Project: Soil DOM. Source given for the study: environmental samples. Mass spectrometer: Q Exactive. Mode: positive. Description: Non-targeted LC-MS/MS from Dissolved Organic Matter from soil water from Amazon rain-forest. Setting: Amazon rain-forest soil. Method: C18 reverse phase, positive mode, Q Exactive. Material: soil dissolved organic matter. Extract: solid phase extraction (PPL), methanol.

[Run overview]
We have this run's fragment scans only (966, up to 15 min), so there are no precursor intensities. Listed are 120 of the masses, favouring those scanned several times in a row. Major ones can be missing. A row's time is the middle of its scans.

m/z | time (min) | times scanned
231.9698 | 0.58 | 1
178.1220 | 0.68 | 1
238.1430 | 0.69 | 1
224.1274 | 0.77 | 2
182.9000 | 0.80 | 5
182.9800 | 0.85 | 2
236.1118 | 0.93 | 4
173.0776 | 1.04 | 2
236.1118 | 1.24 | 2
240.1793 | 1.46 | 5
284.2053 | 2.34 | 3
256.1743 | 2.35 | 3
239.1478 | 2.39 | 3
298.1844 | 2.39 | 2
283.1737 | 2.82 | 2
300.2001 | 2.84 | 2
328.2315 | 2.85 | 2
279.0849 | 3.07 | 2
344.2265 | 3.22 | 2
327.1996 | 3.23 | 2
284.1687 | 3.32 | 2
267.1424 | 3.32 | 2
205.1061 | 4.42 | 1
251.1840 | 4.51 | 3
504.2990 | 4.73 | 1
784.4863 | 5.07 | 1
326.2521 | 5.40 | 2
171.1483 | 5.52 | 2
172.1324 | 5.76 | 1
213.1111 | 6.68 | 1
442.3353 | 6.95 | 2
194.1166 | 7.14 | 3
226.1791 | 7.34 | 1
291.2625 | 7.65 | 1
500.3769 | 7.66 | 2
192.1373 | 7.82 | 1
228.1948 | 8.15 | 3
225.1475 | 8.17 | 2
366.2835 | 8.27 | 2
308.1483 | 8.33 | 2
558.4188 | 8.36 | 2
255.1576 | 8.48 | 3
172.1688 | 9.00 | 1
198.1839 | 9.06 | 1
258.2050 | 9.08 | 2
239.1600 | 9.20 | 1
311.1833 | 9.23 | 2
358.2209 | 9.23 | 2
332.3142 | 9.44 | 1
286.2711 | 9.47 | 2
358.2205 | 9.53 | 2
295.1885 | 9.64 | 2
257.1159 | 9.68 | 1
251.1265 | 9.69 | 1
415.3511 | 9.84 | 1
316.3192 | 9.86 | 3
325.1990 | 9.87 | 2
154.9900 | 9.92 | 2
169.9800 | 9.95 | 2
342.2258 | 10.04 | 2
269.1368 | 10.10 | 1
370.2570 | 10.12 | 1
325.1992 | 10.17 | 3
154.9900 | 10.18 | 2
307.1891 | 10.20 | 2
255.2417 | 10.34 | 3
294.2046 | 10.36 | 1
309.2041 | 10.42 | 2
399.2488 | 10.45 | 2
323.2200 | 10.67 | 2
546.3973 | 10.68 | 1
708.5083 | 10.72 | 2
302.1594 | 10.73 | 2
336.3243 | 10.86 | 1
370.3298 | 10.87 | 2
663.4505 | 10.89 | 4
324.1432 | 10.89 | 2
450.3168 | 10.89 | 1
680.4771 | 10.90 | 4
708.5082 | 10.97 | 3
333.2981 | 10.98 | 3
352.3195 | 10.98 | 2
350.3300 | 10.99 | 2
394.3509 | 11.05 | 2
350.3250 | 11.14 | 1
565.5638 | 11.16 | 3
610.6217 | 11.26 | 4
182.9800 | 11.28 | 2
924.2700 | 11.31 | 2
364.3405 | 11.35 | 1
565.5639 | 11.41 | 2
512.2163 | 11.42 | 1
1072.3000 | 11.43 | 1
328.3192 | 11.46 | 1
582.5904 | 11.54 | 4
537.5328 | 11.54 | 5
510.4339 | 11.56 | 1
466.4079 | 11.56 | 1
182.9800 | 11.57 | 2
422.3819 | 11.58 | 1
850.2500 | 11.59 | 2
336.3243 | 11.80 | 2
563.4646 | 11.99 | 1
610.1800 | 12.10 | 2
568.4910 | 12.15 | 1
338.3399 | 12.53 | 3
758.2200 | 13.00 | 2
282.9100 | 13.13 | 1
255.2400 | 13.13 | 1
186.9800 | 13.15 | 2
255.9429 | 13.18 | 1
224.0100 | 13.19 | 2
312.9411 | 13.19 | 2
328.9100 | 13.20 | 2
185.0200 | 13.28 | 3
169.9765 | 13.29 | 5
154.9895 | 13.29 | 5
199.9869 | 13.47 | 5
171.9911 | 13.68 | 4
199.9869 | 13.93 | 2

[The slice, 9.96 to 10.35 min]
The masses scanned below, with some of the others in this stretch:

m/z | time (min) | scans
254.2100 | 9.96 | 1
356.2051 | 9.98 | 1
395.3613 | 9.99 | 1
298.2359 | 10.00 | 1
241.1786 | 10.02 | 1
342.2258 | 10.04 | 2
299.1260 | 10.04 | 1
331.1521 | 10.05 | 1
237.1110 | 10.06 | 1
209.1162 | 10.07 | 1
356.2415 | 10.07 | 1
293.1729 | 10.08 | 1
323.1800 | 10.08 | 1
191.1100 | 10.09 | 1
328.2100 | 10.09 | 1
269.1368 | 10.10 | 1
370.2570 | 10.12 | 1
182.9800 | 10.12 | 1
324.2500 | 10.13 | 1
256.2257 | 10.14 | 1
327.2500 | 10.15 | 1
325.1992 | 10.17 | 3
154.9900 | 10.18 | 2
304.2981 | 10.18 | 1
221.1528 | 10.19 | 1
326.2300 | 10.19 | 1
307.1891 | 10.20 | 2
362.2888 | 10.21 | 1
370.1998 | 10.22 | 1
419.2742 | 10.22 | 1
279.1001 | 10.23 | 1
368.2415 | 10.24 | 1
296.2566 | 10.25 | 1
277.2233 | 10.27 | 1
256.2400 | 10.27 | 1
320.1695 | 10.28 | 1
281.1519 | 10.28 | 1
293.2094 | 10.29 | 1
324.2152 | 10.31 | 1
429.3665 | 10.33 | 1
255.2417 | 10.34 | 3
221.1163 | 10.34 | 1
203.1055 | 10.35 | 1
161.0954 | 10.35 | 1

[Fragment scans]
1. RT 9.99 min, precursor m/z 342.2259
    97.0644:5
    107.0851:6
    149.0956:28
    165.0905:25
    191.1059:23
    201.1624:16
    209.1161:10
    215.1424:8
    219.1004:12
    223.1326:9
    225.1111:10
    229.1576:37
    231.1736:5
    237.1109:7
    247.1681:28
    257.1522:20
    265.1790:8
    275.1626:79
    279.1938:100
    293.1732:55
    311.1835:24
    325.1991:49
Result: Ion C18H32NO5+, likely [M+NH4]+ of C18H28O5; structure open.
Fragment ions: 97.0644 C6H9O+; 107.0851 C8H11+; 149.0956 C10H13O+; 165.0905 C10H13O2+; 201.1624 C15H21+; 209.1161 C12H17O3+; 215.1424 C15H19O+; 223.1326 C13H19O3+; 225.1111 C12H17O4+; 229.1576 C16H21O+; 231.1736 C16H23O+; 247.1681 C16H23O2+; 257.1522 C17H21O2+; 265.1790 C16H25O3+ loss of C2H7NO2; 275.1626 C17H23O3+; 279.1938 C17H27O3+ loss of CH5NO2; 293.1732 C17H25O4+; 311.1835 C17H27O5+ loss of CH5N; 325.1991 C18H29O5+ loss of NH3

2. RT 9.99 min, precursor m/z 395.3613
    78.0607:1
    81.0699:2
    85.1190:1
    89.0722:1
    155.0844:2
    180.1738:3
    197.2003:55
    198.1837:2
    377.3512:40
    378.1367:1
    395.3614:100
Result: Best ion formula, uncertain: C24H47N2O2+.
Fragment ions: 180.1738 C12H22N+; 197.2003 C12H25N2+; 377.3512 C24H45N2O+ loss of H2O; 395.3614 precursor

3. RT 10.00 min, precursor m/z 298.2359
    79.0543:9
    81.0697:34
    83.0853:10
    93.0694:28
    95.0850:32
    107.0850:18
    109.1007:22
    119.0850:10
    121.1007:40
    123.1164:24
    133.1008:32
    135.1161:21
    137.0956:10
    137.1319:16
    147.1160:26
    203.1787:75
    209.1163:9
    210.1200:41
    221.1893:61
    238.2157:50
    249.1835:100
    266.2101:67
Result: Composition C17H32NO3+; not identified further.
Fragment ions: 79.0543 C6H7+; 81.0697 C6H9+; 83.0853 C6H11+; 93.0694 C7H9+; 95.0850 C7H11+; 107.0850 C8H11+; 109.1007 C8H13+; 119.0850 C9H11+; 121.1007 C9H13+; 123.1164 C9H15+; 133.1008 C10H13+; 135.1161 C10H15+; 137.0956 C9H13O+; 137.1319 C10H17+; 147.1160 C11H15+; 203.1787 C15H23+; 221.1893 C15H25O+ loss of C2H7NO2; 238.2157 C15H28NO+ loss of C2H4O2; 249.1835 C16H25O2+; 266.2101 C16H28NO2+ loss of CH4O

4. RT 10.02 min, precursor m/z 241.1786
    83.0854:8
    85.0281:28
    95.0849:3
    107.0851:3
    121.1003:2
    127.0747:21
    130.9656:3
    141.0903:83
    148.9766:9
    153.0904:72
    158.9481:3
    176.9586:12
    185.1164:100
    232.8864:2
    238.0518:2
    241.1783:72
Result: Ion C14H25O3+, likely [M+H]+ of C14H24O3; structure open.
Fragment ions: 83.0854 C6H11+; 85.0281 C4H5O2+; 127.0747 C7H11O2+; 141.0903 C8H13O2+; 153.0904 C9H13O2+ loss of C5H12O; 185.1164 C10H17O3+ loss of C4H8; 241.1783 precursor

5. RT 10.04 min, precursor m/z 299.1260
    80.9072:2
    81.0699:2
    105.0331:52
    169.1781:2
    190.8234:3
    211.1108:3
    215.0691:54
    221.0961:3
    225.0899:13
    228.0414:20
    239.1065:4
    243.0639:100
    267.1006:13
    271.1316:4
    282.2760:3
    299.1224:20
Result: Composition C18H19O4+; not identified further.
Fragment ions: 105.0331 C7H5O+; 215.0691 C13H11O3+ loss of C5H8O; 225.0899 C15H13O2+ loss of C3H6O2; 228.0414 C13H8O4+•; 239.1065 C16H15O2+ loss of C2H4O2; 243.0639 C14H11O4+ loss of C4H8; 267.1006 C17H15O3+ loss of CH4O

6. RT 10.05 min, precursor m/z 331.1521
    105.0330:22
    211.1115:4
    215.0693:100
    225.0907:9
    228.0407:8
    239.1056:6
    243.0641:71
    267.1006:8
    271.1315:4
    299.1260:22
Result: Composition C19H23O5+; not identified further.
Fragment ions: 105.0330 C7H5O+; 211.1115 C15H15O+; 215.0693 C13H11O3+; 225.0907 C15H13O2+; 239.1056 C16H15O2+ loss of C3H8O3; 243.0641 C14H11O4+ loss of C5H12O; 267.1006 C17H15O3+; 271.1315 C17H19O3+ loss of C2H4O2; 299.1260 C18H19O4+ loss of CH4O

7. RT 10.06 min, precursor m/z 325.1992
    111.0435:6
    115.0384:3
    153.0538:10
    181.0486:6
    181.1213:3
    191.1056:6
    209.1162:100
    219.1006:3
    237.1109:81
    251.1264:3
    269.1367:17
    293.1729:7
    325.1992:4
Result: Best ion formula, uncertain: C18H29O5+.
Fragment ions: 111.0435 C6H7O2+; 153.0538 C8H9O3+; 181.0486 C9H9O4+; 191.1056 C12H15O2+; 209.1162 C12H17O3+; 237.1109 C13H17O4+ loss of C5H12O; 269.1367 C14H21O5+ loss of C4H8; 293.1729 C17H25O4+ loss of CH4O; 325.1992 precursor

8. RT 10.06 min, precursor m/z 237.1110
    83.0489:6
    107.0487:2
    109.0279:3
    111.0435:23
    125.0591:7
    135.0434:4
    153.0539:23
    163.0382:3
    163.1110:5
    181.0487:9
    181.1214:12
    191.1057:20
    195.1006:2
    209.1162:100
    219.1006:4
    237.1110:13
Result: Composition C13H17O4+; not identified further.
Fragment ions: 83.0489 C5H7O+; 111.0435 C6H7O2+; 125.0591 C7H9O2+; 153.0539 C8H9O3+ loss of C5H8O; 163.1110 C11H15O+ loss of C2H2O3; 181.0487 C9H9O4+ loss of C4H8; 181.1214 C11H17O2+ loss of C2O2; 191.1057 C12H15O2+ loss of CH2O2; 209.1162 C12H17O3+ loss of CO; 237.1110 precursor

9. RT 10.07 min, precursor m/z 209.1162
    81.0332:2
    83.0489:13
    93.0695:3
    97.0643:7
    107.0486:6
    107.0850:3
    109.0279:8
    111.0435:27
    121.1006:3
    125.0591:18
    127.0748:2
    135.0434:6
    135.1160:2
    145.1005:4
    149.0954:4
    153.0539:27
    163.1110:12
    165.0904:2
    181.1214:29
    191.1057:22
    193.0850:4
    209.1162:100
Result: Composition C12H17O3+; not identified further.
Fragment ions: 81.0332 C5H5O+; 83.0489 C5H7O+; 93.0695 C7H9+; 97.0643 C6H9O+; 107.0486 C7H7O+; 107.0850 C8H11+; 109.0279 C6H5O2+; 111.0435 C6H7O2+ loss of C6H10O; 121.1006 C9H13+ loss of C3H4O3; 125.0591 C7H9O2+ loss of C5H8O; 127.0748 C7H11O2+ loss of C5H6O; 135.0434 C8H7O2+ loss of C4H10O; 135.1160 C10H15+ loss of C2H2O3; 145.1005 C11H13+ loss of CH2O2 + H2O; 149.0954 C10H13O+ loss of C2H4O2; 153.0539 C8H9O3+ loss of C4H8; 163.1110 C11H15O+ loss of CH2O2; 165.0904 C10H13O2+ loss of C2H4O; 181.1214 C11H17O2+ loss of CO; 191.1057 C12H15O2+ loss of H2O; 193.0850 C11H13O3+ loss of CH4; 209.1162 precursor

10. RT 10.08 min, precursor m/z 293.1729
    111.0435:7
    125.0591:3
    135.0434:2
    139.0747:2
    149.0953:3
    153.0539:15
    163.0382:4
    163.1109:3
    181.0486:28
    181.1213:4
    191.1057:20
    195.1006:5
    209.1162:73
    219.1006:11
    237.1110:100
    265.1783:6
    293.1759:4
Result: Ion C17H25O4+, likely [M+H]+ of C17H24O4; structure open.
Fragment ions: 111.0435 C6H7O2+; 153.0539 C8H9O3+; 163.0382 C9H7O3+; 181.0486 C9H9O4+; 181.1213 C11H17O2+; 191.1057 C12H15O2+; 195.1006 C11H15O3+ loss of C6H10O; 209.1162 C12H17O3+ loss of C5H8O; 219.1006 C13H15O3+ loss of C4H10O; 237.1110 C13H17O4+ loss of C4H8; 265.1783 C16H25O3+ loss of CO; 293.1759 precursor

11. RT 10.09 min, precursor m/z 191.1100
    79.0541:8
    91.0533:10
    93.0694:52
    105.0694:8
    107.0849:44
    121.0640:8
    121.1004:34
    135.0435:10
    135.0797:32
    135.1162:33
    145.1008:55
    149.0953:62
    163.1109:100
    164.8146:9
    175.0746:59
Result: Not annotated.

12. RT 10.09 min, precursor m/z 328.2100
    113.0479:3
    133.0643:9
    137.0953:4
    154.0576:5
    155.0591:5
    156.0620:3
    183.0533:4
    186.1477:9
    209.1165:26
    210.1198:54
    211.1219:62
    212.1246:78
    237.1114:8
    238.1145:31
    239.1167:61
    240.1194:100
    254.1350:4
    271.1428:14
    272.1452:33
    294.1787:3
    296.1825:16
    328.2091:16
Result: Composition C17H30NO5+; not identified further. This scan alone may not settle the call. Much of the strong signal is not assigned to this ion.

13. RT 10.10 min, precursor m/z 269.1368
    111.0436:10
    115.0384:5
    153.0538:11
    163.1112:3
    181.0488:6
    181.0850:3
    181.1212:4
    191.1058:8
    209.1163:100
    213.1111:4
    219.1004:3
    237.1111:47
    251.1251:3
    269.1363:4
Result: Composition C14H21O5+; not identified further.
Fragment ions: 111.0436 C6H7O2+; 115.0384 C5H7O3+; 153.0538 C8H9O3+; 181.0488 C9H9O4+ loss of C5H12O; 181.1212 C11H17O2+ loss of C3H4O3; 191.1058 C12H15O2+ loss of C2H6O3; 209.1163 C12H17O3+ loss of C2H4O2; 213.1111 C11H17O4+ loss of C3H4O; 237.1111 C13H17O4+ loss of CH4O; 269.1363 precursor

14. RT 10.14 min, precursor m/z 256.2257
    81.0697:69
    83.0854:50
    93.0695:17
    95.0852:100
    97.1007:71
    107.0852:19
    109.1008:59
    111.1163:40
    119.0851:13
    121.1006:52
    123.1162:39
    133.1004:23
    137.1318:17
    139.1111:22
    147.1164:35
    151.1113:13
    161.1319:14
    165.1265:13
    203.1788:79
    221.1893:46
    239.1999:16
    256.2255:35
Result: Composition C15H30NO2+; not identified further.
Fragment ions: 81.0697 C6H9+; 83.0854 C6H11+; 93.0695 C7H9+; 95.0852 C7H11+; 97.1007 C7H13+; 107.0852 C8H11+; 109.1008 C8H13+; 111.1163 C8H15+; 119.0851 C9H11+; 121.1006 C9H13+; 123.1162 C9H15+; 133.1004 C10H13+; 137.1318 C10H17+; 139.1111 C9H15O+; 161.1319 C12H17+; 203.1788 C15H23+ loss of 2 H2O + NH3; 221.1893 C15H25O+ loss of H2O + NH3; 239.1999 C15H27O2+ loss of NH3; 256.2255 precursor

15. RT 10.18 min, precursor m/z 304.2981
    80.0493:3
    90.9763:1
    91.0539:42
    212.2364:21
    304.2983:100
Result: [M]+ of C21H38N: Benzododecinium, CCCCCCCCCCCC[N+](C)(C)Cc1ccccc1, or an isomer much like it. Class: Benzene and substituted derivatives.
Fragment ions: 80.0493 C5H6N+; 91.0539 C7H7+; 212.2364 C14H30N+ loss of C7H8; 304.2983 precursor

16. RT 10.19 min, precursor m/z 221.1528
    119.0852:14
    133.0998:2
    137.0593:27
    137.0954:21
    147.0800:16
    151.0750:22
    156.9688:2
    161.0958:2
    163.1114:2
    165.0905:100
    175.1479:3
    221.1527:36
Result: Composition C14H21O2+; not identified further.
Fragment ions: 119.0852 C9H11+; 137.0593 C8H9O2+ loss of C6H12; 137.0954 C9H13O+ loss of C5H8O; 147.0800 C10H11O+ loss of C4H10O; 151.0750 C9H11O2+ loss of C5H10; 165.0905 C10H13O2+ loss of C4H8; 221.1527 precursor

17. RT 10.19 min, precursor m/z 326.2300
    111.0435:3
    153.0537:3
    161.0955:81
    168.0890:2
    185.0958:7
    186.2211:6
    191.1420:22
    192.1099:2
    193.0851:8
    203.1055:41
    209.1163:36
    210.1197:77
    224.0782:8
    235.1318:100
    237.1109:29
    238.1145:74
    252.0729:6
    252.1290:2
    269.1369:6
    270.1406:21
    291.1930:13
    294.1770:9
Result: Best ion formula, uncertain: C18H32NO4+. Much of the strong signal is not assigned to this ion.

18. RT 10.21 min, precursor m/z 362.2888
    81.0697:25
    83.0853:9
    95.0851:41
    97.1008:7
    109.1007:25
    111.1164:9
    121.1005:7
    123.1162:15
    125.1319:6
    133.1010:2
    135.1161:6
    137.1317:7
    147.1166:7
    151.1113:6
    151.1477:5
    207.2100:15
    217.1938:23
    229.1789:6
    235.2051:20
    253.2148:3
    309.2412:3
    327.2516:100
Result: Ion C19H40NO5+, likely [M+NH4]+ of C19H36O5; structure open.
Fragment ions: 81.0697 C6H9+; 83.0853 C6H11+; 95.0851 C7H11+; 97.1008 C7H13+; 109.1007 C8H13+; 111.1164 C8H15+; 121.1005 C9H13+; 123.1162 C9H15+; 125.1319 C9H17+; 135.1161 C10H15+; 137.1317 C10H17+; 147.1166 C11H15+; 151.1113 C10H15O+; 151.1477 C11H19+; 217.1938 C16H25+; 229.1789 C13H25O3+; 235.2051 C16H27O+; 327.2516 C19H35O4+ loss of H2O + NH3

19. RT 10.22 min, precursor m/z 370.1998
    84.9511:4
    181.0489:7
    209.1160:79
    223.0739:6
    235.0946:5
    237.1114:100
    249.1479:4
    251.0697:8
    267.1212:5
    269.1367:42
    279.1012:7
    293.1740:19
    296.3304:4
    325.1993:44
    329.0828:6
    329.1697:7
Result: Best ion formula, uncertain: C22H28NO4+.
Fragment ions: 181.0489 C9H9O4+; 209.1160 C12H17O3+; 223.0739 C15H11O2+; 235.0946 C13H15O4+; 237.1114 C13H17O4+; 293.1740 C17H25O4+ loss of C5H3N

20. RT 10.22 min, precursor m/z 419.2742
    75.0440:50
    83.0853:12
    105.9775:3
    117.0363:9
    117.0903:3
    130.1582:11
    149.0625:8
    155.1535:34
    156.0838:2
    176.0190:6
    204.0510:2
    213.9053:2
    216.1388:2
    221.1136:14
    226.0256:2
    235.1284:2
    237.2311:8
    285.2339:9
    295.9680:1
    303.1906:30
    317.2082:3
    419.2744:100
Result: Low-mass fragments fit 155.1535 C9H19N2+, 130.1582 C8H20N+, 117.0903 C6H13O2+, 83.0853 C6H11+, 75.0440 C3H7O2+.

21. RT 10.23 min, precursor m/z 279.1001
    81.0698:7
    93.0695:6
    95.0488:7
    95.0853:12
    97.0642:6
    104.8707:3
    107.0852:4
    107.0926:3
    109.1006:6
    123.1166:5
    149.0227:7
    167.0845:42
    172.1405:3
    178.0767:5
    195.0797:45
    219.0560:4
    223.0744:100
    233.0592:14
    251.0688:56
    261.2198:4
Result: Ion C18H15O3+, likely [M+H]+ of C18H14O3; structure open.
Candidates, with the chance of each: 2-ethoxy-3-phenylnaphthalene-1,4-dione, CCOC1=C(c2ccccc2)C(=O)c2ccccc2C1=O as [M+H]+ (0.49); 2-ethoxy-6-phenylnaphthalene-1,4-dione, CCOC1=CC(=O)c2cc(-c3ccccc3)ccc2C1=O as [M+H]+ (0.07); ethyl 2-[3-(2-hydroxyphenyl)prop-2-enoyl]benzoate, CCOC(=O)c1ccccc1C(=O)C=Cc1ccccc1O as [M+H-H2O]+ (0.04); CCOC1=C(c2ccccc2)C(=O)C(=O)c2ccccc21 as [M+H]+ (in silico) (0.03); other (0.37)
Fragment ions: 81.0698 C6H9+; 93.0695 C7H9+; 95.0488 C6H7O+; 97.0642 C6H9O+; 149.0227 C8H5O3+; 167.0845 C13H11+; 195.0797 C14H11O+ loss of C4H4O2; 223.0744 C15H11O2+ loss of C3H4O; 233.0592 C16H9O2+ loss of C2H6O; 251.0688 C16H11O3+ loss of C2H4

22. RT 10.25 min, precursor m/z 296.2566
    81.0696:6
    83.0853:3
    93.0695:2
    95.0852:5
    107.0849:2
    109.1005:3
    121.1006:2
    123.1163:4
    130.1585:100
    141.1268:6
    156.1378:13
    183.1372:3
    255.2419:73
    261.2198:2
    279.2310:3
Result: Composition C18H34NO2+; not identified further.
Fragment ions: 81.0696 C6H9+; 95.0852 C7H11+; 130.1585 C8H20N+; 141.1268 C9H17O+; 156.1378 C9H18NO+

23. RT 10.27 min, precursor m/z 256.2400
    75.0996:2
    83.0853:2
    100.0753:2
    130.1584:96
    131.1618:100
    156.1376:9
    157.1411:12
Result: Unassigned.

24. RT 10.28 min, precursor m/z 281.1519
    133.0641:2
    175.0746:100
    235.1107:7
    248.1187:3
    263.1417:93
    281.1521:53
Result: Ion C19H21O2+, likely [M+H]+ of C19H20O2; structure open.
Fragment ions: 175.0746 C11H11O2+; 235.1107 C17H15O+ loss of C2H6O; 263.1417 C19H19O+ loss of H2O; 281.1521 precursor

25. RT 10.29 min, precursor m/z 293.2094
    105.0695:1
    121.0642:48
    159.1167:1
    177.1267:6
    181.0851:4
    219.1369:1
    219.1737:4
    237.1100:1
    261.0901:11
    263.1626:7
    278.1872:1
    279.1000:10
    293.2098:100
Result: Best ion formula, uncertain: C18H29O3+.
Fragment ions: 121.0642 C8H9O+; 177.1267 C12H17O+; 181.0851 C10H13O3+; 219.1737 C15H23O+ loss of C3H6O2; 263.1626 C16H23O3+ loss of C2H6; 293.2098 precursor

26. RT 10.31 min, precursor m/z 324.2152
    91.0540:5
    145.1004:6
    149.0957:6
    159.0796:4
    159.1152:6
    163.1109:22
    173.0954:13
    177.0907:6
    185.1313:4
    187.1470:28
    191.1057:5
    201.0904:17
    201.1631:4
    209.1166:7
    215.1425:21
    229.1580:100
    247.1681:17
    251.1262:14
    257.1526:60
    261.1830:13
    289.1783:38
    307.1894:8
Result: Composition C18H30NO4+; not identified further.
Fragment ions: 91.0540 C7H7+; 145.1004 C11H13+; 149.0957 C10H13O+; 163.1109 C11H15O+; 173.0954 C12H13O+; 177.0907 C11H13O2+; 187.1470 C14H19+; 191.1057 C12H15O2+; 201.1631 C15H21+; 209.1166 C12H17O3+; 215.1425 C15H19O+; 229.1580 C16H21O+; 247.1681 C16H23O2+ loss of C2H7NO2; 251.1262 C14H19O4+ loss of C4H11N; 257.1526 C17H21O2+; 261.1830 C17H25O2+ loss of CH5NO2; 289.1783 C18H25O3+ loss of H2O + NH3; 307.1894 C18H27O4+ loss of NH3

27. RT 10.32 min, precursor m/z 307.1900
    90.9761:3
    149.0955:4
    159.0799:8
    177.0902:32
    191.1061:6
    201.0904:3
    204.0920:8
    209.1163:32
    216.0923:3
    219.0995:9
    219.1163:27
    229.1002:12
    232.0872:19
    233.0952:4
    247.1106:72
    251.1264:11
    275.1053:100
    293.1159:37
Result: Best ion formula, uncertain: C18H27O4+. This scan alone may not settle the call. Much of the strong signal is not assigned to this ion.

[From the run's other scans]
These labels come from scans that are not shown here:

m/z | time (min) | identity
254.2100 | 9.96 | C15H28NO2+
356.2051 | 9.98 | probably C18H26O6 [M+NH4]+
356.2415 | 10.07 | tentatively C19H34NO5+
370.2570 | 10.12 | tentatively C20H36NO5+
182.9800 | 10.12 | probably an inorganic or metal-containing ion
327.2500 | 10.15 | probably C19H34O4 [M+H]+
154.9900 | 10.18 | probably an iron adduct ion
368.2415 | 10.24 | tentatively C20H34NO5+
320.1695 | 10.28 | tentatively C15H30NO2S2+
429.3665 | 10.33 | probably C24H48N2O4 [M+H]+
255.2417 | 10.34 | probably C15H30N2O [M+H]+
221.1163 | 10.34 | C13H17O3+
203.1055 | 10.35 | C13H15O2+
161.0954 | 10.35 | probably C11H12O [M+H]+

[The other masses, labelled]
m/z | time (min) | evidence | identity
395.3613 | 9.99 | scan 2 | tentatively C24H47N2O2+
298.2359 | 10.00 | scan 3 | C17H32NO3+
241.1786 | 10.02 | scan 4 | probably C14H24O3 [M+H]+
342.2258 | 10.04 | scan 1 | probably C18H28O5 [M+NH4]+
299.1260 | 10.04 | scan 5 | C18H19O4+
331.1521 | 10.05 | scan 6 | C19H23O5+
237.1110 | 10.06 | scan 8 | C13H17O4+
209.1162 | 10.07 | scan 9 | C12H17O3+
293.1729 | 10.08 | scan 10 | probably C17H24O4 [M+H]+
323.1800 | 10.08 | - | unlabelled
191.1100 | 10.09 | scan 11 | unlabelled
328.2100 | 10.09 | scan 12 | probably C17H30NO5+ (the spectrum may be mixed)
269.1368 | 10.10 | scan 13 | C14H21O5+
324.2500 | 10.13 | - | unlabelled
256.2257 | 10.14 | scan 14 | C15H30NO2+
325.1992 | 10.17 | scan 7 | tentatively C18H29O5+
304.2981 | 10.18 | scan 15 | Benzododecinium or an isomer, C21H38N [M]+, usually a lab contaminant
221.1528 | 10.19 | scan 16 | C14H21O2+
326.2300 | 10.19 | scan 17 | tentatively C18H32NO4+ (the spectrum may be mixed)
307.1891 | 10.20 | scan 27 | tentatively C18H27O4+ (the spectrum may be mixed)
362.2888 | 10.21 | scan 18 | probably C19H36O5 [M+NH4]+
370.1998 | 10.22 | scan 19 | tentatively C22H28NO4+
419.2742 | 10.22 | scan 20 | unlabelled
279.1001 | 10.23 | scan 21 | probably C18H14O3 [M+H]+
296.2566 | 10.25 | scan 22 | C18H34NO2+
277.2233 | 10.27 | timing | probably [M+Na]+ of the molecule that gives 255.2417 (C15H30N2O)
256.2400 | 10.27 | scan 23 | unlabelled
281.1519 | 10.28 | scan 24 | probably C19H20O2 [M+H]+
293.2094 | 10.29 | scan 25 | tentatively C18H29O3+
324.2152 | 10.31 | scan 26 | C18H30NO4+

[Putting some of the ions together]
- At 10.34 min, 2 masses probably come from one molecule, C15H30N2O: 255.2417 [M+H]+ and 277.2233 [M+Na]+.